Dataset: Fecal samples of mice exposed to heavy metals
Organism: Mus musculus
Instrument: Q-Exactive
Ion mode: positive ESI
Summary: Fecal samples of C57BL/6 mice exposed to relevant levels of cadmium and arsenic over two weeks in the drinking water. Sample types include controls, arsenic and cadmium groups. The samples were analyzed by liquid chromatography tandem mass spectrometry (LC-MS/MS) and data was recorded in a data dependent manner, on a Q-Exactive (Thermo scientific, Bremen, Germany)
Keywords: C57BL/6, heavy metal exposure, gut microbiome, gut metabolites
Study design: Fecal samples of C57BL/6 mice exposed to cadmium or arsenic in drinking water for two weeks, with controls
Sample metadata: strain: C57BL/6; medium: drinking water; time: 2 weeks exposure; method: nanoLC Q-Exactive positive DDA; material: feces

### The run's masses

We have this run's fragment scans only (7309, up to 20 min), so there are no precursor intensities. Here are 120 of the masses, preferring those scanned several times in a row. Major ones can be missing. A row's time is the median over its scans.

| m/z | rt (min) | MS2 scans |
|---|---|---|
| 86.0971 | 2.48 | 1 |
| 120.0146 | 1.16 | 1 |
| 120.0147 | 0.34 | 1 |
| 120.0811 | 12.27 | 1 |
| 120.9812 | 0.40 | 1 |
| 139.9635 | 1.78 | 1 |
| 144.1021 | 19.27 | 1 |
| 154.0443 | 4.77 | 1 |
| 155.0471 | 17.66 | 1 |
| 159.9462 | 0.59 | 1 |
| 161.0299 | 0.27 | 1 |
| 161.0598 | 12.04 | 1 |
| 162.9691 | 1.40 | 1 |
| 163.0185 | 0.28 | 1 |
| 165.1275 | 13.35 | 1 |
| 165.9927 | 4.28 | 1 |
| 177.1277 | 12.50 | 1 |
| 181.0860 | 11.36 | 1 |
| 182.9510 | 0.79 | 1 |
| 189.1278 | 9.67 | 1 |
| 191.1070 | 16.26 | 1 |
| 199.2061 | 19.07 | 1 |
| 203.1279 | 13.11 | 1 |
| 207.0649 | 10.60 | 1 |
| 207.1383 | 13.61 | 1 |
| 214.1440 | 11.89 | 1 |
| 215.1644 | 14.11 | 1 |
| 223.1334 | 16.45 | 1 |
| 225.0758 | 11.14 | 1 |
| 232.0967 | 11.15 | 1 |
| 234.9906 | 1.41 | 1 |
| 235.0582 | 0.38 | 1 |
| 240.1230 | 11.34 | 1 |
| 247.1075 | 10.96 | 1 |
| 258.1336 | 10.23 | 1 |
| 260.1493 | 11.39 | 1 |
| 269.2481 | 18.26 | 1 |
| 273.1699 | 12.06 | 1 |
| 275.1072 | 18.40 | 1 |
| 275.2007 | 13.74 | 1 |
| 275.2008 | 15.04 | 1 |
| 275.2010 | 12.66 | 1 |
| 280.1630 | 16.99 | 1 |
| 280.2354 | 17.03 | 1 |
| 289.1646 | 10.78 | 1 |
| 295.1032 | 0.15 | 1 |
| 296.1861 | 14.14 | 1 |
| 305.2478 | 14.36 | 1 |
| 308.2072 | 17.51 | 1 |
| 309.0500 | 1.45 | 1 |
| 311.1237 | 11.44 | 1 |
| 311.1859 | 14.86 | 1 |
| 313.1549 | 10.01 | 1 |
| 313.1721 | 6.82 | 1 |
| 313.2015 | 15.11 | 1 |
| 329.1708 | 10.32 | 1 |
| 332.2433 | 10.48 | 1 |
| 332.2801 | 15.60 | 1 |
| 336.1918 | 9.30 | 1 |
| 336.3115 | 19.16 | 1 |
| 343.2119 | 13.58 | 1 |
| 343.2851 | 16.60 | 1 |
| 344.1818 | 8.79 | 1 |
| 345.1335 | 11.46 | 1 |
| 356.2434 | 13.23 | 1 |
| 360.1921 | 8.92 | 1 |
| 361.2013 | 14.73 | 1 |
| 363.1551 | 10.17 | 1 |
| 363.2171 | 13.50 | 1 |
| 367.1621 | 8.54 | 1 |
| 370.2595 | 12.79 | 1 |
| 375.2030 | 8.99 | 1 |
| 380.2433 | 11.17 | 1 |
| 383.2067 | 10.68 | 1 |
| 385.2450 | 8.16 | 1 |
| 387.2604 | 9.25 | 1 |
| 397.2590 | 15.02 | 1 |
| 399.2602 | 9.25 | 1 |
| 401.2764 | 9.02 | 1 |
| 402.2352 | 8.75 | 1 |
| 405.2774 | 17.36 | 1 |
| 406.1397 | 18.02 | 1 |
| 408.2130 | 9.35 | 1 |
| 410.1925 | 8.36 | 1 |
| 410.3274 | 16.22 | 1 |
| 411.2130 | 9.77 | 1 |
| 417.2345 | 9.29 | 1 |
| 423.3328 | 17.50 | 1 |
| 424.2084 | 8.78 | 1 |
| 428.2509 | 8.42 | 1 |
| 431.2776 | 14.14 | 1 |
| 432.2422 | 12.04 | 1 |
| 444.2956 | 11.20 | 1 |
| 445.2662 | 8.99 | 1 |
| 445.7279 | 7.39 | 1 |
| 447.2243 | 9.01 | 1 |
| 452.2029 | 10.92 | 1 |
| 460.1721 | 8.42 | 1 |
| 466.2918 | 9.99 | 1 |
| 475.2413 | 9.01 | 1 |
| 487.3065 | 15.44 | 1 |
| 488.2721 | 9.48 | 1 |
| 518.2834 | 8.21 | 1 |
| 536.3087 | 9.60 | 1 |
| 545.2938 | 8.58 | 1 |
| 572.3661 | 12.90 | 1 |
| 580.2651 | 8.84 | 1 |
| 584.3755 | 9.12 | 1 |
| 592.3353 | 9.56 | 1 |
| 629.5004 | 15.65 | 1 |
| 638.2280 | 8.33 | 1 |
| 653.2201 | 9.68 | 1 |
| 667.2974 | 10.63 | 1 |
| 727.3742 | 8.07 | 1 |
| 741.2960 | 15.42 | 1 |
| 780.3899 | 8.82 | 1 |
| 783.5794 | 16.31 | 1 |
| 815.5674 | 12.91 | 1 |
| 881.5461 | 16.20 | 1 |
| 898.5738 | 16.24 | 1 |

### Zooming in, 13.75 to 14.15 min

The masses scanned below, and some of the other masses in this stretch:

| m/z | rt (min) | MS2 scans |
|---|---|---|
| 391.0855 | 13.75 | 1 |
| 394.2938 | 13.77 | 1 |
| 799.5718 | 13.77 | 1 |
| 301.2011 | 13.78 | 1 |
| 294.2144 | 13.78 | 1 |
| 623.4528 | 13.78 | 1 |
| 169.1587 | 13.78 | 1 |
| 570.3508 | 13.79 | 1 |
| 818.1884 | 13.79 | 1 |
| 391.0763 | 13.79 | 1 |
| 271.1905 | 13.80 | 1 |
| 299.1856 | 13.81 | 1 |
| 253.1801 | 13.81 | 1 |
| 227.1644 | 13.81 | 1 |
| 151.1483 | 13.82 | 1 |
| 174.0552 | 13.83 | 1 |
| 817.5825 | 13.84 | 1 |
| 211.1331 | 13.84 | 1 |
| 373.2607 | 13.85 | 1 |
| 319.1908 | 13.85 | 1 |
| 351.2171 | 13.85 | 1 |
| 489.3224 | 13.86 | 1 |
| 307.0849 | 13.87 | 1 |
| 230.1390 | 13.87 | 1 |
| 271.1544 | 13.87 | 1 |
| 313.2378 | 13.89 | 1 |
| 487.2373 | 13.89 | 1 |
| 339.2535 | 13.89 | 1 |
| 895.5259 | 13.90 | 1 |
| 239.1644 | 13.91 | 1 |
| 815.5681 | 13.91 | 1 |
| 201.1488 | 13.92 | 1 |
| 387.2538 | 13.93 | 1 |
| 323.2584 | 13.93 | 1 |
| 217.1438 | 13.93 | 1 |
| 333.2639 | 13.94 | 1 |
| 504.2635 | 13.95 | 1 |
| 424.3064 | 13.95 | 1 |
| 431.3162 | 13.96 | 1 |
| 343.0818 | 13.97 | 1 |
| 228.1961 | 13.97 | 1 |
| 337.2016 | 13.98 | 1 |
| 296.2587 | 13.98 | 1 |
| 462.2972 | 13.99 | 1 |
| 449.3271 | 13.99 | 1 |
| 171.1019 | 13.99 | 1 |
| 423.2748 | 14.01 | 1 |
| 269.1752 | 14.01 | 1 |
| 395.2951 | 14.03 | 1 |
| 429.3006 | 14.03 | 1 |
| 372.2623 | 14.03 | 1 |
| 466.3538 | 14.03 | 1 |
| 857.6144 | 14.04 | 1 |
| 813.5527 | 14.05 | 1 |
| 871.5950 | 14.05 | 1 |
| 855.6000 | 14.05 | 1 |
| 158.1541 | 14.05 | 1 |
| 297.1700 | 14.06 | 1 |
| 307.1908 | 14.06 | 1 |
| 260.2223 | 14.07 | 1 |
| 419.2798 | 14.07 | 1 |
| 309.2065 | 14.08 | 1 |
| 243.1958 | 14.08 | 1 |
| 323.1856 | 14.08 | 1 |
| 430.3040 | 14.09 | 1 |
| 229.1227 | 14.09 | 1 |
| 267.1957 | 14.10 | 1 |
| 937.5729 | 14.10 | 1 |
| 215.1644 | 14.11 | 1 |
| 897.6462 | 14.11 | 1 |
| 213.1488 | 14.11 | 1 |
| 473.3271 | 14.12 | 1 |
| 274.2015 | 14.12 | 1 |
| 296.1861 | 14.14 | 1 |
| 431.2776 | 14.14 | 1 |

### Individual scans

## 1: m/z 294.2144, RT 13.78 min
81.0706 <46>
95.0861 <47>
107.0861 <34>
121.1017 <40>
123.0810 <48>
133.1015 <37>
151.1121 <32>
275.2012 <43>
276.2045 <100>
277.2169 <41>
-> The ion is C18H29O3+. What was isolated is the M+1 isotope of that ion.

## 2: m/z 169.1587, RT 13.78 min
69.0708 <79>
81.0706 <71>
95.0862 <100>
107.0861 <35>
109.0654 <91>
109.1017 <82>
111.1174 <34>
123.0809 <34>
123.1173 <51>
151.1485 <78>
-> The ion is C11H21O+.
Peaks:
- 151.1485 = C11H19+ loss of H2O
- 123.1173 = C9H15+ loss of C2H6O
- 111.1174 = C8H15+ loss of C3H6O
- 109.1017 = C8H13+ loss of C3H8O
- 107.0861 = C8H11+
- 95.0862 = C7H11+ loss of C4H10O
- 81.0706 = C6H9+ loss of C5H12O
- 69.0708 = C5H9+

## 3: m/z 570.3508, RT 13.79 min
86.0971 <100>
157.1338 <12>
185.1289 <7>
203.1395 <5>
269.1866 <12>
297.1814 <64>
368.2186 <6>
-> Small ions: 86.0971 C5H12N+. Often a marker: 86.0971 (leucine or isoleucine immonium); isomers are possible. No confident formula. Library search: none.

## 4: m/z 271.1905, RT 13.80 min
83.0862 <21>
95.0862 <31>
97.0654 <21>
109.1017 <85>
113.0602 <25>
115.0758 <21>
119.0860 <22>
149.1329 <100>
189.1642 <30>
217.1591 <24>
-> C15H27O4+; most likely C15H26O4 as [M+H]+. No structure assigned.
Peaks:
- 217.1591 = C15H21O+ loss of 3 H2O
- 189.1642 = C14H21+
- 149.1329 = C11H17+
- 119.0860 = C9H11+
- 115.0758 = C6H11O2+
- 113.0602 = C6H9O2+
- 109.1017 = C8H13+
- 97.0654 = C6H9O+
- 95.0862 = C7H11+
- 83.0862 = C6H11+

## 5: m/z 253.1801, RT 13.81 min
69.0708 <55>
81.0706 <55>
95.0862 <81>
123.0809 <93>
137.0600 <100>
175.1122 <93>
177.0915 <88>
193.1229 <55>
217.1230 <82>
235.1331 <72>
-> C15H25O3+; most likely C15H24O3 as [M+H]+. No structure assigned.
Peaks:
- 193.1229 = C12H17O2+ loss of C3H8O
- 175.1122 = C12H15O+
- 137.0600 = C8H9O2+
- 123.0809 = C8H11O+
- 95.0862 = C7H11+
- 81.0706 = C6H9+
- 69.0708 = C5H9+

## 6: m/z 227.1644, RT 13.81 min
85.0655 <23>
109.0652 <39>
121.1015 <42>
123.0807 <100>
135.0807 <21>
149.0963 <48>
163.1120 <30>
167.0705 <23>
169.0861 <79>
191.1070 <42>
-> C13H23O3+; most likely C13H22O3 as [M+H]+. No structure assigned.
Peaks:
- 169.0861 = C9H13O3+ loss of C4H10
- 163.1120 = C11H15O+
- 149.0963 = C10H13O+
- 123.0807 = C8H11O+
- 121.1015 = C9H13+
- 109.0652 = C7H9O+
- 85.0655 = C5H9O+

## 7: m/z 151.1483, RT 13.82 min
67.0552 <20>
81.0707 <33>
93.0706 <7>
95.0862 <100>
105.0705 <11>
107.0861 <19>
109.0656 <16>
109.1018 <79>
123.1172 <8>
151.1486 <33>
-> The ion is C11H19+.
Peaks:
- 151.1486 = precursor
- 123.1172 = C9H15+ loss of C2H4
- 109.1018 = C8H13+ loss of C3H6
- 107.0861 = C8H11+ loss of C3H8
- 95.0862 = C7H11+ loss of C4H8
- 93.0706 = C7H9+ loss of C4H10
- 81.0707 = C6H9+ loss of C5H10
- 67.0552 = C5H7+ loss of C6H12

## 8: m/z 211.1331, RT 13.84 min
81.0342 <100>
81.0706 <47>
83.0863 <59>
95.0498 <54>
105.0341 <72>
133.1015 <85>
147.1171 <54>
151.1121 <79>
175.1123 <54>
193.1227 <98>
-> C12H19O3+; most likely C12H18O3 as [M+H]+. No structure assigned.
Candidates for C12H18O3 [M+H]+, with the chance of each:
- Jasmonic acid, CCC=CCC1C(=O)CCC1CC(=O)O (40%)
- other (60%)
Peaks:
- 193.1227 = C12H17O2+ loss of H2O
- 175.1123 = C12H15O+ loss of 2 H2O
- 151.1121 = C10H15O+ loss of C2H4O2
- 147.1171 = C11H15+ loss of CH2O2 + H2O
- 133.1015 = C10H13+ loss of C2H6O3
- 105.0341 = C7H5O+
- 95.0498 = C6H7O+
- 83.0863 = C6H11+
- 81.0706 = C6H9+
- 81.0342 = C5H5O+

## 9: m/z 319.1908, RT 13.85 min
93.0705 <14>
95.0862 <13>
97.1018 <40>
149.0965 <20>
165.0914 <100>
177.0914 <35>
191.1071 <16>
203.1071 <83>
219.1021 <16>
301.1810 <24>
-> The ion is C19H27O4+.
Peaks:
- 301.1810 = C19H25O3+ loss of H2O
- 219.1021 = C13H15O3+
- 203.1071 = C13H15O2+
- 191.1071 = C12H15O2+
- 177.0914 = C11H13O2+
- 165.0914 = C10H13O2+
- 149.0965 = C10H13O+
- 97.1018 = C7H13+
- 95.0862 = C7H11+
- 93.0705 = C7H9+

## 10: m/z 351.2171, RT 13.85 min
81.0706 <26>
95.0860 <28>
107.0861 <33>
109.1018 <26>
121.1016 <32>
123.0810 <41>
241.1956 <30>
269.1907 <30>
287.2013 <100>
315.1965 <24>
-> The ion is C20H31O5+.
Peaks:
- 315.1965 = C20H27O3+ loss of 2 H2O
- 287.2013 = C19H27O2+ loss of CH2O2 + H2O
- 269.1907 = C19H25O+
- 241.1956 = C18H25+
- 123.0810 = C8H11O+
- 121.1016 = C9H13+
- 109.1018 = C8H13+
- 107.0861 = C8H11+
- 95.0860 = C7H11+
- 81.0706 = C6H9+

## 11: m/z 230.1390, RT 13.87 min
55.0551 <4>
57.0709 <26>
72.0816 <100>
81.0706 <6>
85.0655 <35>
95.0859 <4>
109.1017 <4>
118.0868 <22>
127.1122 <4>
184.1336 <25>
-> C11H20NO4+; most likely C11H19NO4 as [M+H]+. No structure assigned.
Candidates for C11H19NO4 [M+H]+, with the chance of each:
- 3-methyl-2-[(4-methyl-2-oxopentanoyl)amino]butanoic acid, CC(C)CC(=O)C(=O)NC(C(=O)O)C(C)C (in silico) (6%)
- CCC(C)C(=O)C(=O)NC(C(=O)O)C(C)C (in silico) (5%)
- CCCCC(=O)C(=O)NC(C(=O)O)C(C)C (in silico) (4%)
- other (85%)
Peaks:
- 184.1336 = C10H18NO2+ loss of CH2O2
- 118.0868 = C5H12NO2+
- 95.0859 = C7H11+
- 85.0655 = C5H9O+
- 81.0706 = C6H9+
- 72.0816 = C4H10N+
- 57.0709 = C4H9+
- 55.0551 = C4H7+

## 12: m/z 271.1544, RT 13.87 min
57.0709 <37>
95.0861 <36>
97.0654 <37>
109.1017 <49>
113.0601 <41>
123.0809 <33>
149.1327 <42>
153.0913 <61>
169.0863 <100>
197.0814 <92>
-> C14H23O5+; most likely C14H22O5 as [M+H]+. No structure assigned.
Peaks:
- 197.0814 = C10H13O4+ loss of C4H10O
- 169.0863 = C9H13O3+
- 153.0913 = C9H13O2+
- 149.1327 = C11H17+
- 123.0809 = C8H11O+
- 113.0601 = C6H9O2+
- 109.1017 = C8H13+
- 97.0654 = C6H9O+
- 95.0861 = C7H11+
- 57.0709 = C4H9+

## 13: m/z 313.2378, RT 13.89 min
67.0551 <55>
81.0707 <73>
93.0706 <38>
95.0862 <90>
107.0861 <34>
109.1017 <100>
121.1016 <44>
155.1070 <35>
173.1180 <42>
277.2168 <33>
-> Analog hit: FA 18:2;O | [M+H]+ | delta +15.9949 | +O. (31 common, 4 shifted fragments) That gives C18H32O4 ([M+H]+). Suggests an extra oxygen (hydroxylated or oxidized form). The scaffold is a hypothesis.
Peaks:
- 277.2168 = C18H29O2+ loss of 2 H2O
- 155.1070 = C9H15O2+
- 121.1016 = C9H13+
- 109.1017 = C8H13+
- 107.0861 = C8H11+
- 95.0862 = C7H11+
- 93.0706 = C7H9+
- 81.0707 = C6H9+
- 67.0551 = C5H7+

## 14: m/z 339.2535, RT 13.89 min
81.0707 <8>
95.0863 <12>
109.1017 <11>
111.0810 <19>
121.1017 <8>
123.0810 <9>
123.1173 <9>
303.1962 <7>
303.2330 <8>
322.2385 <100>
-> C20H35O4+; most likely C20H34O4 as [M+H]+. No structure assigned. Much of the strong signal is not assigned to this ion.

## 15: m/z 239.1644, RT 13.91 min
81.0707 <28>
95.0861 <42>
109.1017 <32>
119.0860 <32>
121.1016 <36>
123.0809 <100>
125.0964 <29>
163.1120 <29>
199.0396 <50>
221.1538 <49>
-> The ion is C14H23O3+.
Peaks:
- 221.1538 = C14H21O2+ loss of H2O
- 163.1120 = C11H15O+ loss of C3H8O2
- 125.0964 = C8H13O+
- 123.0809 = C8H11O+
- 121.1016 = C9H13+
- 119.0860 = C9H11+
- 109.1017 = C8H13+
- 95.0861 = C7H11+
- 81.0707 = C6H9+

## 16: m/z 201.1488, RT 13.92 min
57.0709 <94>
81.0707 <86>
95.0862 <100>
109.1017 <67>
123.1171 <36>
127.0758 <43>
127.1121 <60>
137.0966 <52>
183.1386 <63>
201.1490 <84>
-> C11H21O3+; most likely C11H20O3 as [M+H]+. No structure assigned.
Peaks:
- 201.1490 = precursor
- 183.1386 = C11H19O2+ loss of H2O
- 137.0966 = C9H13O+
- 127.1121 = C8H15O+ loss of C3H6O2
- 127.0758 = C7H11O2+ loss of C4H10O
- 123.1171 = C9H15+ loss of C2H6O3
- 109.1017 = C8H13+ loss of C3H8O3
- 95.0862 = C7H11+
- 81.0707 = C6H9+
- 57.0709 = C4H9+

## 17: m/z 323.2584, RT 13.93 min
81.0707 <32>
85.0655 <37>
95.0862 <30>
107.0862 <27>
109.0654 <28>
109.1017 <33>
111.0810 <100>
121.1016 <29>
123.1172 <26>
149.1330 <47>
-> The ion is C20H35O3+.
Peaks:
- 149.1330 = C11H17+
- 123.1172 = C9H15+
- 121.1016 = C9H13+
- 111.0810 = C7H11O+
- 109.1017 = C8H13+
- 109.0654 = C7H9O+
- 107.0862 = C8H11+
- 95.0862 = C7H11+
- 85.0655 = C5H9O+
- 81.0707 = C6H9+

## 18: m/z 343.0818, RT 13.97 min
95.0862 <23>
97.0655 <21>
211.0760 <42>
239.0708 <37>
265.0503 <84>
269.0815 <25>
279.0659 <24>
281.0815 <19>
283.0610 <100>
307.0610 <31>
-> C18H15O7+; most likely C18H14O7 as [M+H]+. No structure assigned.
Peaks:
- 307.0610 = C18H11O5+ loss of 2 H2O
- 283.0610 = C16H11O5+ loss of C2H4O2
- 281.0815 = C17H13O4+ loss of CH2O3
- 279.0659 = C17H11O4+ loss of CH2O2 + H2O
- 269.0815 = C16H13O4+ loss of C2H2O3
- 265.0503 = C16H9O4+ loss of C2H6O3
- 239.0708 = C15H11O3+
- 211.0760 = C14H11O2+
- 97.0655 = C6H9O+

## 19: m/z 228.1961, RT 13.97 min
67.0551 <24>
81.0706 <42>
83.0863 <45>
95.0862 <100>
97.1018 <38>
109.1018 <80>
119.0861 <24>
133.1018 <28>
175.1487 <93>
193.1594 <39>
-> The ion is C13H26NO2+.
Peaks:
- 193.1594 = C13H21O+ loss of H2O + NH3
- 175.1487 = C13H19+ loss of 2 H2O + NH3
- 133.1018 = C10H13+
- 119.0861 = C9H11+
- 109.1018 = C8H13+
- 97.1018 = C7H13+
- 95.0862 = C7H11+
- 83.0863 = C6H11+
- 81.0706 = C6H9+
- 67.0551 = C5H7+

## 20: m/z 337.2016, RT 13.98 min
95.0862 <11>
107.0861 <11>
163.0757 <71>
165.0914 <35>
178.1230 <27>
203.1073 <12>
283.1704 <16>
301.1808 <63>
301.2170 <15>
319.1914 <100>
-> The ion is C19H29O5+.
Peaks:
- 319.1914 = C19H27O4+ loss of H2O
- 301.1808 = C19H25O3+ loss of 2 H2O
- 283.1704 = C19H23O2+ loss of 3 H2O
- 203.1073 = C13H15O2+
- 165.0914 = C10H13O2+
- 163.0757 = C10H11O2+
- 107.0861 = C8H11+
- 95.0862 = C7H11+

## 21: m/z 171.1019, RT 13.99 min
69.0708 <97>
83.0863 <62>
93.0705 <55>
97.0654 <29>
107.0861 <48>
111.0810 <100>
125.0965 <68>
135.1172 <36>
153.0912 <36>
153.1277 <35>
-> C9H15O3+; most likely C9H14O3 as [M+H]+. No structure assigned.
Candidates for C9H14O3 [M+H]+, with the chance of each:
- 4-hydroxybut-2-enyl 2-methylbut-2-enoate, CC=C(C)C(=O)OCC=CCO (18%)
- [(Z)-hex-2-enyl] 2-oxopropanoate, CCCC=CCOC(=O)C(C)=O (4%)
- other (78%)
Peaks:
- 153.0912 = C9H13O2+ loss of H2O
- 125.0965 = C8H13O+ loss of CH2O2
- 111.0810 = C7H11O+ loss of C2H4O2
- 107.0861 = C8H11+ loss of CH2O2 + H2O
- 97.0654 = C6H9O+ loss of C3H6O2
- 93.0705 = C7H9+ loss of C2H6O3
- 83.0863 = C6H11+ loss of C3H4O3
- 69.0708 = C5H9+

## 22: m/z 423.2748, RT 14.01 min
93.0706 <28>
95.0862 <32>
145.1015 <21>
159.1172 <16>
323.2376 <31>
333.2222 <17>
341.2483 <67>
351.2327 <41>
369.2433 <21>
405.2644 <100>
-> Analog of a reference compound (CC(CCC(=O)O)C1CCC2C3C(=O)C(O)C4CC(O)CCC4(C)C3CCC12C); mass difference +15.9949, +O. (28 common, 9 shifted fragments) Formula C24H38O6, [M+H]+. Treat the relationship as a lead only.
Peaks:
- 405.2644 = C24H37O5+ loss of H2O
- 369.2433 = C24H33O3+ loss of 3 H2O
- 351.2327 = C24H31O2+
- 341.2483 = C23H33O2+
- 333.2222 = C24H29O+
- 323.2376 = C23H31O+
- 159.1172 = C12H15+
- 145.1015 = C11H13+
- 95.0862 = C7H11+
- 93.0706 = C7H9+

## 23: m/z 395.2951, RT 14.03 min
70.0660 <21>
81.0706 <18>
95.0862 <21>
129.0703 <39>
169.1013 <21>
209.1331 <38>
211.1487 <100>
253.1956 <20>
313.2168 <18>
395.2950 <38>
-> Precursor ion composition C27H39O2+; no structure assigned.
Peaks:
- 395.2950 = precursor
- 313.2168 = C21H29O2+ loss of C6H10
- 253.1956 = C19H25+
- 211.1487 = C16H19+
- 209.1331 = C16H17+
- 169.1013 = C13H13+
- 129.0703 = C10H9+
- 95.0862 = C7H11+
- 81.0706 = C6H9+

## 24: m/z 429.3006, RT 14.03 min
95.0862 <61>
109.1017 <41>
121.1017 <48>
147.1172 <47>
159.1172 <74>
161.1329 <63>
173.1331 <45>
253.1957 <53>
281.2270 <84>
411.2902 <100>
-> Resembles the [M+H-2H2O]+ spectrum of Muricholic acid (CC(CCC(=O)O)C1CCC2C3C(O)C(O)C4CC(O)CCC4(C)C3CCC12C, m/z 373.2737); the precursor differs by +C3H4O. (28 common, 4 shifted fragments) That gives C27H41O4+. The scaffold is a hypothesis.
Peaks:
- 411.2902 = C27H39O3+ loss of H2O
- 173.1331 = C13H17+
- 161.1329 = C12H17+
- 159.1172 = C12H15+
- 147.1172 = C11H15+
- 121.1017 = C9H13+
- 109.1017 = C8H13+
- 95.0862 = C7H11+

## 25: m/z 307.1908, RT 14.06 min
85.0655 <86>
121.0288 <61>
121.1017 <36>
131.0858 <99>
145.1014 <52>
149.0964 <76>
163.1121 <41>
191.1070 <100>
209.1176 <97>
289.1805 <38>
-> The ion is C18H27O4+.
Peaks:
- 289.1805 = C18H25O3+ loss of H2O
- 209.1176 = C12H17O3+ loss of C6H10O
- 191.1070 = C12H15O2+
- 163.1121 = C11H15O+
- 149.0964 = C10H13O+
- 145.1014 = C11H13+
- 131.0858 = C10H11+
- 121.1017 = C9H13+
- 121.0288 = C7H5O2+
- 85.0655 = C5H9O+

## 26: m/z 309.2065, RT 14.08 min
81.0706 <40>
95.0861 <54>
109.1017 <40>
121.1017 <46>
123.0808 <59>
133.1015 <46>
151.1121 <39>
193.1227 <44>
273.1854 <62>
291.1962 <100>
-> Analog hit: FA 18:2;O3 | [M+H-H2O]+ | delta -2.0157 | -H2. (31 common, 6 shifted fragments) Ion formula C18H29O4+. The scaffold is a hypothesis.
Peaks:
- 291.1962 = C18H27O3+ loss of H2O
- 273.1854 = C18H25O2+ loss of 2 H2O
- 193.1227 = C12H17O2+
- 151.1121 = C10H15O+
- 133.1015 = C10H13+
- 123.0808 = C8H11O+
- 121.1017 = C9H13+
- 109.1017 = C8H13+
- 95.0861 = C7H11+
- 81.0706 = C6H9+

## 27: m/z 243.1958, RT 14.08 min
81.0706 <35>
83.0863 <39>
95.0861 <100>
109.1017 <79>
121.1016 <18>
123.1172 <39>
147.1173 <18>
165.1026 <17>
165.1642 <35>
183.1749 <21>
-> The ion is C14H27O3+.
Candidates for C14H26O3 [M+H]+, with the chance of each:
- [(Z)-12-hydroxydodec-9-enyl] acetate, CC(=O)OCCCCCCCCC=CCCO (15%)
- other (85%)
Peaks:
- 183.1749 = C12H23O+ loss of C2H4O2
- 165.1642 = C12H21+ loss of C2H6O3
- 147.1173 = C11H15+
- 123.1172 = C9H15+
- 121.1016 = C9H13+
- 109.1017 = C8H13+
- 95.0861 = C7H11+
- 83.0863 = C6H11+
- 81.0706 = C6H9+

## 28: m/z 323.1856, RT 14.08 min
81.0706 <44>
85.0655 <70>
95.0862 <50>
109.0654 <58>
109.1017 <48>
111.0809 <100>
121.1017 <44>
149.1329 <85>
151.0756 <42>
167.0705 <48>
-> The ion is C18H27O5+.
Peaks:
- 167.0705 = C9H11O3+
- 151.0756 = C9H11O2+
- 149.1329 = C11H17+
- 121.1017 = C9H13+
- 111.0809 = C7H11O+
- 109.1017 = C8H13+
- 109.0654 = C7H9O+
- 95.0862 = C7H11+
- 85.0655 = C5H9O+
- 81.0706 = C6H9+

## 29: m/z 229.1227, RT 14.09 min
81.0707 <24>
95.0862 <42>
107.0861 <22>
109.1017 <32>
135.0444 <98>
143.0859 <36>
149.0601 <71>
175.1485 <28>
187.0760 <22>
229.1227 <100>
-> The ion is C15H17O2+.
Peaks:
- 229.1227 = precursor
- 187.0760 = C12H11O2+ loss of C3H6
- 149.0601 = C9H9O2+ loss of C6H8
- 143.0859 = C11H11+ loss of C4H6O2
- 135.0444 = C8H7O2+ loss of C7H10
- 109.1017 = C8H13+
- 107.0861 = C8H11+
- 95.0862 = C7H11+
- 81.0707 = C6H9+

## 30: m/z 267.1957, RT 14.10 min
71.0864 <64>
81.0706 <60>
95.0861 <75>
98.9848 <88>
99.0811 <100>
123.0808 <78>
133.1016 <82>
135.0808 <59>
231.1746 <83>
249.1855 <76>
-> The ion is C16H27O3+.
Peaks:
- 249.1855 = C16H25O2+ loss of H2O
- 231.1746 = C16H23O+ loss of 2 H2O
- 135.0808 = C9H11O+
- 133.1016 = C10H13+
- 123.0808 = C8H11O+
- 99.0811 = C6H11O+
- 95.0861 = C7H11+
- 81.0706 = C6H9+
- 71.0864 = C5H11+

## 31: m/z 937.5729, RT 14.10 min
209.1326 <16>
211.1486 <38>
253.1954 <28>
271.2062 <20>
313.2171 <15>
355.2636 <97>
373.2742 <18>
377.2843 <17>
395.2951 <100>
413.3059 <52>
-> No confident formula. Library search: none.

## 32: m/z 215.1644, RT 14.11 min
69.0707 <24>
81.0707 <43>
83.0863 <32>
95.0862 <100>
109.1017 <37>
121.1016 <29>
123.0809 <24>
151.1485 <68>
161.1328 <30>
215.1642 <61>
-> Level 3: related to the [M+H-H2O]+ ion of Dodecanedioic acid, O=C(O)CCCCCCCCCCC(=O)O, with +H2 (+2.0157 Da). 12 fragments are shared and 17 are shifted. That gives C12H23O3+. The formula is firmer than the structure.
Peaks:
- 215.1642 = precursor
- 161.1328 = C12H17+ loss of 3 H2O
- 151.1485 = C11H19+ loss of CH2O2 + H2O
- 121.1016 = C9H13+
- 109.1017 = C8H13+
- 95.0862 = C7H11+
- 83.0863 = C6H11+
- 81.0707 = C6H9+
- 69.0707 = C5H9+

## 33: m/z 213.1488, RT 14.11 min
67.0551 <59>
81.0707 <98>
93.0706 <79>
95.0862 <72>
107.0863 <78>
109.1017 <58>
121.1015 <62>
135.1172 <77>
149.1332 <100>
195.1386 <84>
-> The ion is C12H21O3+.
Peaks:
- 195.1386 = C12H19O2+ loss of H2O
- 149.1332 = C11H17+ loss of CH2O2 + H2O
- 135.1172 = C10H15+ loss of C2H6O3
- 121.1015 = C9H13+ loss of C3H8O3
- 109.1017 = C8H13+
- 107.0863 = C8H11+
- 95.0862 = C7H11+
- 93.0706 = C7H9+
- 81.0707 = C6H9+
- 67.0551 = C5H7+

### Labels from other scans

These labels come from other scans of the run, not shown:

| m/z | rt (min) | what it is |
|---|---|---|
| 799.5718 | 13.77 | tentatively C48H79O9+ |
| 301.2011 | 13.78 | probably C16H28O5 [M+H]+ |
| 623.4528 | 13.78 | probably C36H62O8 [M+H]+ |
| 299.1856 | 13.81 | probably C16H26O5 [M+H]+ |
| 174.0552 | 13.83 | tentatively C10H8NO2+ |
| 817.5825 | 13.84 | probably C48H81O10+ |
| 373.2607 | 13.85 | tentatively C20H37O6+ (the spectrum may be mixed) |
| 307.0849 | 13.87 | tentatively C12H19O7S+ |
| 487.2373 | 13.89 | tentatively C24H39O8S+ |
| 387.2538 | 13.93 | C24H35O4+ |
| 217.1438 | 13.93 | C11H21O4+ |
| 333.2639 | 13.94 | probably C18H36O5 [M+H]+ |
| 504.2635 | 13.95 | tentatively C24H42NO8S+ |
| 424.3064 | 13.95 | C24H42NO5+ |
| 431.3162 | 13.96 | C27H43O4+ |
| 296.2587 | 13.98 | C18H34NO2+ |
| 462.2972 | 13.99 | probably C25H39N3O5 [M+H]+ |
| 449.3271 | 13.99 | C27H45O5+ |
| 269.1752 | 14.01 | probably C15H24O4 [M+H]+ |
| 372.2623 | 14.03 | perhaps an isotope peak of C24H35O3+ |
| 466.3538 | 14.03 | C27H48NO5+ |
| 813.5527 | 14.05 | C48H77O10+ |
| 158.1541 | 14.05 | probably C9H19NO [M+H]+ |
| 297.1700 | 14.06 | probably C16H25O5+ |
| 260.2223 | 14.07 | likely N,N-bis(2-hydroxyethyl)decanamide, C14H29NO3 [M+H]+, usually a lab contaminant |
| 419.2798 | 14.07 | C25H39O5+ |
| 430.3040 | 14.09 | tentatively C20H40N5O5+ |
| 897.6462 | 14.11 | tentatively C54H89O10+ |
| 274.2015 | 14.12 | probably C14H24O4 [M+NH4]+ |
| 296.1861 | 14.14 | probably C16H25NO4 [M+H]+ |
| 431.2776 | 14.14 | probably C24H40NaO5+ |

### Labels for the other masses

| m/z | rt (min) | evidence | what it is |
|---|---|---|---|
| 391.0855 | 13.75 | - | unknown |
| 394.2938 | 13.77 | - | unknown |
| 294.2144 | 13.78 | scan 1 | perhaps an isotope peak of C18H29O3+ |
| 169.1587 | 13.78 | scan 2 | C11H21O+ |
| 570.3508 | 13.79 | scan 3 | unknown |
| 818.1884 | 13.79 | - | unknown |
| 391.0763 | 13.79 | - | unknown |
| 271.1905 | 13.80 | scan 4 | probably C15H26O4 [M+H]+ |
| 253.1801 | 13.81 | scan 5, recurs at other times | probably C15H24O3 [M+H]+ (perhaps background, or a peak's tail) |
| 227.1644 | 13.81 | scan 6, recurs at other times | probably C13H22O3 [M+H]+ (perhaps background, or a peak's tail) |
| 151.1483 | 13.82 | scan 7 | C11H19+ |
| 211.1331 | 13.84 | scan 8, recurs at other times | probably C12H18O3 [M+H]+ (perhaps background, or a peak's tail) |
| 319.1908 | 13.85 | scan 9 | C19H27O4+ |
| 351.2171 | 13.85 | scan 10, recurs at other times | C20H31O5+ (perhaps background, or a peak's tail) |
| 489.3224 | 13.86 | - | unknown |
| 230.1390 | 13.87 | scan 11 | probably C11H19NO4 [M+H]+ |
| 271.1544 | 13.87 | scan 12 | probably C14H22O5 [M+H]+ |
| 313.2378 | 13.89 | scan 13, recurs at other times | probably C18H32O4 [M+H]+ (perhaps background, or a peak's tail) |
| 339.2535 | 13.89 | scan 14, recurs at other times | probably C20H34O4 [M+H]+ (the spectrum may be mixed) (perhaps background, or a peak's tail) |
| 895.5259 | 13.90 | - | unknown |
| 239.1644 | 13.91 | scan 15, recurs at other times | C14H23O3+ (perhaps background, or a peak's tail) |
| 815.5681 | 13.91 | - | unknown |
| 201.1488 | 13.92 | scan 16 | probably C11H20O3 [M+H]+ |
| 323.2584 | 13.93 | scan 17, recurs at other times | C20H35O3+ (perhaps background, or a peak's tail) |
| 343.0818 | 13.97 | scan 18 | probably C18H14O7 [M+H]+ |
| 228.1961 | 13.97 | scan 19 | C13H26NO2+ |
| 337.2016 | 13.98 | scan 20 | C19H29O5+ |
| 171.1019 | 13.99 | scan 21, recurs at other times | probably C9H14O3 [M+H]+ (perhaps background, or a peak's tail) |
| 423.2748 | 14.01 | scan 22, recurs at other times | probably C24H38O6 [M+H]+ (perhaps background, or a peak's tail) |
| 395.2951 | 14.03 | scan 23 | C27H39O2+ |
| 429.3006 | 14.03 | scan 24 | C27H41O4+ |
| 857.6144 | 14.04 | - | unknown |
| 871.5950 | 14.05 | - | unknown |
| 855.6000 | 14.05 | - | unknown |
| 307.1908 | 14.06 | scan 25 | C18H27O4+ |
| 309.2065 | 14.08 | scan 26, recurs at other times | C18H29O4+ (perhaps background, or a peak's tail) |
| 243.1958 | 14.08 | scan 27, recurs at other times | C14H27O3+ (perhaps background, or a peak's tail) |
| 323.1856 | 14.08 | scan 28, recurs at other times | C18H27O5+ (perhaps background, or a peak's tail) |
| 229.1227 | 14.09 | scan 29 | C15H17O2+ |
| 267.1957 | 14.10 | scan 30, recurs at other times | C16H27O3+ (perhaps background, or a peak's tail) |
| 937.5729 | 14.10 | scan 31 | unknown |
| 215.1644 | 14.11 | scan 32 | C12H23O3+ |
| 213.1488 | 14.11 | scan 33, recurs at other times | C12H21O3+ (perhaps background, or a peak's tail) |
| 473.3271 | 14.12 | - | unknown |